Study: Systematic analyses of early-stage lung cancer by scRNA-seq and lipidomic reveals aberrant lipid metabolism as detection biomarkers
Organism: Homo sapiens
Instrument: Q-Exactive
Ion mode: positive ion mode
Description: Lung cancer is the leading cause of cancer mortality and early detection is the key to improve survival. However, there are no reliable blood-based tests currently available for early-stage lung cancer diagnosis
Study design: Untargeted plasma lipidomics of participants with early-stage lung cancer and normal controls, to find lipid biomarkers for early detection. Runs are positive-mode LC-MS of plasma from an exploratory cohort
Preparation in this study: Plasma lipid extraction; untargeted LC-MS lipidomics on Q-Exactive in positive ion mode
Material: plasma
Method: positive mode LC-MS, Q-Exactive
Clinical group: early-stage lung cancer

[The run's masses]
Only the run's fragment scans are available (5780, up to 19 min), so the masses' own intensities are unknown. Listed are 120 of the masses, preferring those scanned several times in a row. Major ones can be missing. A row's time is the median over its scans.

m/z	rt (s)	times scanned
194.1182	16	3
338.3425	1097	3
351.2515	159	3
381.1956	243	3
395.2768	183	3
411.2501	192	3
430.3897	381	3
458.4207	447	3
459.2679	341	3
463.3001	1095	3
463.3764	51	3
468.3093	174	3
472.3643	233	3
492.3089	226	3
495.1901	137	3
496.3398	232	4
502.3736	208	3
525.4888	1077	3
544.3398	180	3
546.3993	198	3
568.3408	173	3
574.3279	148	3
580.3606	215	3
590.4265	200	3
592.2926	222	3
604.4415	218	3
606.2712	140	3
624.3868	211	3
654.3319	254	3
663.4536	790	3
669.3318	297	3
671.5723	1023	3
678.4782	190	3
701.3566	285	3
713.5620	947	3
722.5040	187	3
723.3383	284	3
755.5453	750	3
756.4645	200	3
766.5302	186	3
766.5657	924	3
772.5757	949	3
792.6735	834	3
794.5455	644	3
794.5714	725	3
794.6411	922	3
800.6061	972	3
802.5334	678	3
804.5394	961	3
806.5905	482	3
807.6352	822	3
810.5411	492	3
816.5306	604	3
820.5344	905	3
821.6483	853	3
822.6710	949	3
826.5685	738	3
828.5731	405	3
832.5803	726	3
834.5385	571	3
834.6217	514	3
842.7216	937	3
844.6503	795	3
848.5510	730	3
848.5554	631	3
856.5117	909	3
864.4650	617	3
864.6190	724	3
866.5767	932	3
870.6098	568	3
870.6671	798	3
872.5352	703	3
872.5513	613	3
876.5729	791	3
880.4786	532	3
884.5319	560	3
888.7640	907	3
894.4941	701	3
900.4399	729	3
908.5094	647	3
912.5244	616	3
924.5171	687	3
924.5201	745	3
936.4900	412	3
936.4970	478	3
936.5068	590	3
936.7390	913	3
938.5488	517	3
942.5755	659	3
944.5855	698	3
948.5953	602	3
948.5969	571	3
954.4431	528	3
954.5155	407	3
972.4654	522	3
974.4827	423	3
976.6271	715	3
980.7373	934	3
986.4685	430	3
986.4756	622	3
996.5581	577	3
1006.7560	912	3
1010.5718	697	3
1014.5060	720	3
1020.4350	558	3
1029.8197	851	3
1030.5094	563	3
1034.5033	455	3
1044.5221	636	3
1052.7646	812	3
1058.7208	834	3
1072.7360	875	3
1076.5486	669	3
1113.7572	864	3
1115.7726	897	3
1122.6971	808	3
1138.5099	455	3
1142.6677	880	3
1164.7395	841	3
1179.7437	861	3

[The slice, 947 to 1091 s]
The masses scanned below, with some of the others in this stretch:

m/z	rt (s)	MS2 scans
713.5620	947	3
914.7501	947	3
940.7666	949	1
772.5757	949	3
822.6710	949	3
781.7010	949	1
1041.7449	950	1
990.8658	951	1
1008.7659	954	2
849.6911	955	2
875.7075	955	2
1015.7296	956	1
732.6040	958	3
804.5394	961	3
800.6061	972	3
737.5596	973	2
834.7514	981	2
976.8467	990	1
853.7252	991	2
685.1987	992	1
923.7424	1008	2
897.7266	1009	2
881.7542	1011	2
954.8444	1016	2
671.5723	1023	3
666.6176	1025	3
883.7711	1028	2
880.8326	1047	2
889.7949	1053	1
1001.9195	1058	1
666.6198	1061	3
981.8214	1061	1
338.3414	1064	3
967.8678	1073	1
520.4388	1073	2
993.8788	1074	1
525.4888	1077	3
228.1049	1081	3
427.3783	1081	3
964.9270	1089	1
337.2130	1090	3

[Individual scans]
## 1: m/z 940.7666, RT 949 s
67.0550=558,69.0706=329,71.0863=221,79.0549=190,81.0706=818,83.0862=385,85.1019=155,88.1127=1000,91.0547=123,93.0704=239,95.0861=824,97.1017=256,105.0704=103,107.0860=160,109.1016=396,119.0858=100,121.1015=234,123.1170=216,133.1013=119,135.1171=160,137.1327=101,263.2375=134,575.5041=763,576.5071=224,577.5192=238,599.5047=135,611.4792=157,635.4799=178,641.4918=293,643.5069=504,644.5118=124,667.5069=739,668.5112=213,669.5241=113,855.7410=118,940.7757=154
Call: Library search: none. Formula: undetermined. Fragments with one fitting formula: 137.1327 C10H17+, 135.1171 C10H15+, 133.1013 C10H13+, 123.1170 C9H15+, 121.1015 C9H13+, 119.0858 C9H11+, 109.1016 C8H13+, 107.0860 C8H11+, 105.0704 C8H9+, 97.1017 C7H13+, 95.0861 C7H11+, 93.0704 C7H9+, 91.0547 C7H7+, 88.1127 C5H14N+, 85.1019 C6H13+, 83.0862 C6H11+, 81.0706 C6H9+, 79.0549 C6H7+, 71.0863 C5H11+, 69.0706 C5H9+, 67.0550 C5H7+.

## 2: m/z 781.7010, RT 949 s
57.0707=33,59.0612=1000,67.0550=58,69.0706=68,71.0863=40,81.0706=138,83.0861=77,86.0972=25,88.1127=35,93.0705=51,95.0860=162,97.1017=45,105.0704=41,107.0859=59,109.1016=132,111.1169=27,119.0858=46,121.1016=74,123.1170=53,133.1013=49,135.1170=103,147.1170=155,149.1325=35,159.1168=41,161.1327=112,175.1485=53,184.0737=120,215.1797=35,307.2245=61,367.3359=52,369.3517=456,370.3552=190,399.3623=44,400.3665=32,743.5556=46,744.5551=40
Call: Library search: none. Formula: undetermined. Fragments with one fitting formula: 161.1327 C12H17+, 147.1170 C11H15+, 135.1170 C10H15+, 123.1170 C9H15+, 121.1016 C9H13+, 109.1016 C8H13+, 107.0859 C8H11+, 95.0860 C7H11+, 93.0705 C7H9+, 83.0861 C6H11+, 81.0706 C6H9+, 69.0706 C5H9+, 67.0550 C5H7+, 59.0612 C2H7N2+.

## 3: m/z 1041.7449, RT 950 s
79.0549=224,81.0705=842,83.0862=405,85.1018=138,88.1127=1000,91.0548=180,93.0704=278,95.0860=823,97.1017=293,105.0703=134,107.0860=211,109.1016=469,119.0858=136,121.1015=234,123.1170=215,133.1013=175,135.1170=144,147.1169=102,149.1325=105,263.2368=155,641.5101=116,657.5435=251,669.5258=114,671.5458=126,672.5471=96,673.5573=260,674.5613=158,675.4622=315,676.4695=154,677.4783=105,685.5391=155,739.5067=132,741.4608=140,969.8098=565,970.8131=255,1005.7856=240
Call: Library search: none. Formula: undetermined. Fragments with one fitting formula: 147.1169 C11H15+, 135.1170 C10H15+, 133.1013 C10H13+, 123.1170 C9H15+, 121.1015 C9H13+, 119.0858 C9H11+, 109.1016 C8H13+, 107.0860 C8H11+, 105.0703 C8H9+, 97.1017 C7H13+, 95.0860 C7H11+, 93.0704 C7H9+, 91.0548 C7H7+, 88.1127 C5H14N+, 85.1018 C6H13+, 83.0862 C6H11+, 81.0705 C6H9+, 79.0549 C6H7+.

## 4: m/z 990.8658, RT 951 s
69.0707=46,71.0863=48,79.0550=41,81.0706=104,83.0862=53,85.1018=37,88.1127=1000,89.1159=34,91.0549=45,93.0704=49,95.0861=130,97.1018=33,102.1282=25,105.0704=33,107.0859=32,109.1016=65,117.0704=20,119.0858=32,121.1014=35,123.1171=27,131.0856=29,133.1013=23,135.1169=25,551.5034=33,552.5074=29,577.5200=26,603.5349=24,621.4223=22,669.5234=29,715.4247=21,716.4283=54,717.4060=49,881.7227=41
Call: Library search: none. Formula: undetermined. Fragments with one fitting formula: 109.1016 C8H13+, 95.0861 C7H11+, 88.1127 C5H14N+, 83.0862 C6H11+, 81.0706 C6H9+.

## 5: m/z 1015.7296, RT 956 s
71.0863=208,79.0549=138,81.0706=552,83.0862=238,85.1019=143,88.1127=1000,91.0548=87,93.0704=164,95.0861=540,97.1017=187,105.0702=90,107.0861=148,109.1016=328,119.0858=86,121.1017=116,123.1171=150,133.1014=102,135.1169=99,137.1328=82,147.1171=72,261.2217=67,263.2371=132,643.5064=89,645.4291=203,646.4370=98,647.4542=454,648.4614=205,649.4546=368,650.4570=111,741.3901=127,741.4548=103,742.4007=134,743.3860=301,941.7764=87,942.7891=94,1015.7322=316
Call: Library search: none. Formula: undetermined. Fragments with one fitting formula: 147.1171 C11H15+, 137.1328 C10H17+, 135.1169 C10H15+, 133.1014 C10H13+, 123.1171 C9H15+, 121.1017 C9H13+, 119.0858 C9H11+, 109.1016 C8H13+, 107.0861 C8H11+, 105.0702 C8H9+, 97.1017 C7H13+, 95.0861 C7H11+, 93.0704 C7H9+, 91.0548 C7H7+, 88.1127 C5H14N+, 85.1019 C6H13+, 83.0862 C6H11+, 81.0706 C6H9+, 79.0549 C6H7+, 71.0863 C5H11+.

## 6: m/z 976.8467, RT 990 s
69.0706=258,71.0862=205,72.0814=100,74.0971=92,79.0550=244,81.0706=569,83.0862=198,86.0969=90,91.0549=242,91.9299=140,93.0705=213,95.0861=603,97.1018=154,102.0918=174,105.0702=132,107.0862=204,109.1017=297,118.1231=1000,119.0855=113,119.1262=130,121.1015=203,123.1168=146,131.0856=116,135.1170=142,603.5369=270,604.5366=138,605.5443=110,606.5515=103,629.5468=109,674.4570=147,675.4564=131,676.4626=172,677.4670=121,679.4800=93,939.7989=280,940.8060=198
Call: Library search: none. Formula: undetermined. Fragments with one fitting formula: 135.1170 C10H15+, 131.0856 C10H11+, 123.1168 C9H15+, 121.1015 C9H13+, 119.0855 C9H11+, 118.1231 C6H16NO+, 109.1017 C8H13+, 107.0862 C8H11+, 105.0702 C8H9+, 97.1018 C7H13+, 95.0861 C7H11+, 93.0705 C7H9+, 91.0549 C7H7+, 86.0969 C5H12N+, 83.0862 C6H11+, 81.0706 C6H9+, 79.0550 C6H7+, 74.0971 C4H12N+, 72.0814 C4H10N+, 71.0862 C5H11+, 69.0706 C5H9+.

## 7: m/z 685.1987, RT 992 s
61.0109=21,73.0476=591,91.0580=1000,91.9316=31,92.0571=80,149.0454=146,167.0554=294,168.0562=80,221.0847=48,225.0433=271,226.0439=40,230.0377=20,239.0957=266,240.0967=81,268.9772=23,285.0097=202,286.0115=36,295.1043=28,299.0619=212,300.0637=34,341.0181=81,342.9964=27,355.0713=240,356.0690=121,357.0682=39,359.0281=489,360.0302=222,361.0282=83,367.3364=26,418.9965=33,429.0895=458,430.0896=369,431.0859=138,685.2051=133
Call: Likely siloxane background ion. (p = 0.95)

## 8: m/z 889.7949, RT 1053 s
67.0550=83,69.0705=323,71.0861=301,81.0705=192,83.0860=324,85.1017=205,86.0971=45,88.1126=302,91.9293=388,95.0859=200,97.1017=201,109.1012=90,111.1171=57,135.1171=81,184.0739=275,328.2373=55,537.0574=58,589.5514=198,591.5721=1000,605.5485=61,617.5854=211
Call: Tentative composition C55H105N2O6+. This ion alone may not settle the call. (p = 0.80).
Fragment ions:
  m/z 67.0550 C5H7+
  m/z 69.0705 C5H9+
  m/z 71.0861 C5H11+
  m/z 81.0705 C6H9+
  m/z 83.0860 C6H11+
  m/z 85.1017 C6H13+
  m/z 86.0971 C5H12N+
  m/z 88.1126 C5H14N+
  m/z 95.0859 C7H11+
  m/z 97.1017 C7H13+
  m/z 109.1012 C8H13+
  m/z 111.1171 C8H15+
  m/z 135.1171 C10H15+
  m/z 589.5514 C34H73N2O5+
  m/z 591.5721 C39H75O3+

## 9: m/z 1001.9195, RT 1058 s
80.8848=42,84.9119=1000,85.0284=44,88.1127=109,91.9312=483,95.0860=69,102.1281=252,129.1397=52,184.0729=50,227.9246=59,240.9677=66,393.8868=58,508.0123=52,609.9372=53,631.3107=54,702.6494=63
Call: Tentative composition C63H121N2O6+. This ion alone may not settle the call. Much of the strong signal is not assigned to this ion.

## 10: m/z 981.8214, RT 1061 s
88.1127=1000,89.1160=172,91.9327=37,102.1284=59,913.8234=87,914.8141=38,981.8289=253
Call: Tentative composition C61H114KO6+. This ion alone may not settle the call. Much of the strong signal is not assigned to this ion.

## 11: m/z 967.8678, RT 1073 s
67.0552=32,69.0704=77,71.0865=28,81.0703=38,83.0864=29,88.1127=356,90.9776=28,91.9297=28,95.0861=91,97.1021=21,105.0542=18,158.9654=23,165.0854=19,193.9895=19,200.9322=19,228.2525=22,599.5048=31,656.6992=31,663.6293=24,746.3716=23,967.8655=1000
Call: Ion formula C61H116NaO6+; adduct and structure open. This ion alone may not settle the call.

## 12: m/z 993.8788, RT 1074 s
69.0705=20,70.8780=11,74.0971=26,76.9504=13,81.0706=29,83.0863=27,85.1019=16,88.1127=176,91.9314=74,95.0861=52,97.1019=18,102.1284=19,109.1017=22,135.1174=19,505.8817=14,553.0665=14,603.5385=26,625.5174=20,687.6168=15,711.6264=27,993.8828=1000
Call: Ion formula C63H118NaO6+; adduct and structure open. This ion alone may not settle the call.

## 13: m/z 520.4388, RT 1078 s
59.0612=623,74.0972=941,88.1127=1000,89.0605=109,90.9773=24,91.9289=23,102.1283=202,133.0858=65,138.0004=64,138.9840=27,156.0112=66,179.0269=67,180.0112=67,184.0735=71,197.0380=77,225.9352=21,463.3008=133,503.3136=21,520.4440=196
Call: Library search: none. Formula: undetermined. Fragments with one fitting formula: 102.1283 C6H16N+, 89.0605 C4H9O2+, 88.1127 C5H14N+, 74.0972 C4H12N+, 59.0612 C2H7N2+.

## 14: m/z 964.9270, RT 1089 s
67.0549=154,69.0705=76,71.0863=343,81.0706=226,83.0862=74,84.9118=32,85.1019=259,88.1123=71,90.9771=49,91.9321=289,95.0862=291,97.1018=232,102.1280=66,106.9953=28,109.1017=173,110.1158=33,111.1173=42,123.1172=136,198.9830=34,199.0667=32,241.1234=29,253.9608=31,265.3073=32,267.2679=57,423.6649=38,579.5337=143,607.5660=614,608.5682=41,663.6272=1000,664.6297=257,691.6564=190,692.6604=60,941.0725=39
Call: Ion formula C61H122NO6+; adduct and structure open. (p = 0.99). Likely class: Glycerolipids.
Fragment ions:
  m/z 67.0549 C5H7+
  m/z 69.0705 C5H9+
  m/z 71.0863 C5H11+
  m/z 81.0706 C6H9+
  m/z 83.0862 C6H11+
  m/z 85.1019 C6H13+
  m/z 95.0862 C7H11+
  m/z 97.1018 C7H13+
  m/z 109.1017 C8H13+
  m/z 111.1173 C8H15+
  m/z 123.1172 C9H15+
  m/z 267.2679 C18H35O+
  m/z 579.5337 C37H71O4+
  m/z 607.5660 C39H75O4+
  m/z 663.6272 C43H83O4+

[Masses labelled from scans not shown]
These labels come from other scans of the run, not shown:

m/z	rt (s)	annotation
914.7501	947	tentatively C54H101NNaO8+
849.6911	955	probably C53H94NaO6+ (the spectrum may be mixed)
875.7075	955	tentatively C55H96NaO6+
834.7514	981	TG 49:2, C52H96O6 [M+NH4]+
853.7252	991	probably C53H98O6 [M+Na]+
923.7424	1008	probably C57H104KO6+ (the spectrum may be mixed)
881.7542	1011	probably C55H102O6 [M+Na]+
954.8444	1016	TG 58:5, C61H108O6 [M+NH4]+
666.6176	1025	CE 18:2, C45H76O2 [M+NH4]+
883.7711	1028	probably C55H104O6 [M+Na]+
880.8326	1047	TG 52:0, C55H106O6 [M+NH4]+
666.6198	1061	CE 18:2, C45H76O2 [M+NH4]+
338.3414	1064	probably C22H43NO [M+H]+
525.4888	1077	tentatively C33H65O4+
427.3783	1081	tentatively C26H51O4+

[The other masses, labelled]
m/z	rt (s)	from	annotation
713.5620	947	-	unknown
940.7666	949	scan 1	unknown
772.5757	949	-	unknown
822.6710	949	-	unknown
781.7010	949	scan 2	unknown
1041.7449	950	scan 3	unknown
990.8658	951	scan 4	unknown
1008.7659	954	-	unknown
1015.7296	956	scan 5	unknown
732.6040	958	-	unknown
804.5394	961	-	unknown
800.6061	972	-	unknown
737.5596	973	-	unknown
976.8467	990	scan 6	unknown
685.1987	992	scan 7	probably a siloxane background ion
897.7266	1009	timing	probably [M+K]+ of the molecule that gives 881.7542 (C55H102O6)
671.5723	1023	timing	probably [M+Na]+ of the molecule that gives 666.6176 (CE 18:2)
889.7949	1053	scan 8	tentatively C55H105N2O6+
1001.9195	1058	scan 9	tentatively C63H121N2O6+ (the spectrum may be mixed)
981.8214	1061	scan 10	tentatively C61H114KO6+ (the spectrum may be mixed)
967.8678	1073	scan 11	probably C61H116NaO6+
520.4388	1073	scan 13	unknown
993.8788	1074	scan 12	probably C63H118NaO6+
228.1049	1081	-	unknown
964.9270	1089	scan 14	C61H122NO6+
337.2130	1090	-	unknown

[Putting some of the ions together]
- At 1011 s, 2 masses probably come from one molecule, C55H102O6: 881.7542 [M+Na]+ and 897.7266 [M+K]+.
- At 1025 s, 2 masses probably come from one molecule, CE 18:2 (C45H76O2): 666.6176 [M+NH4]+ and 671.5723 [M+Na]+.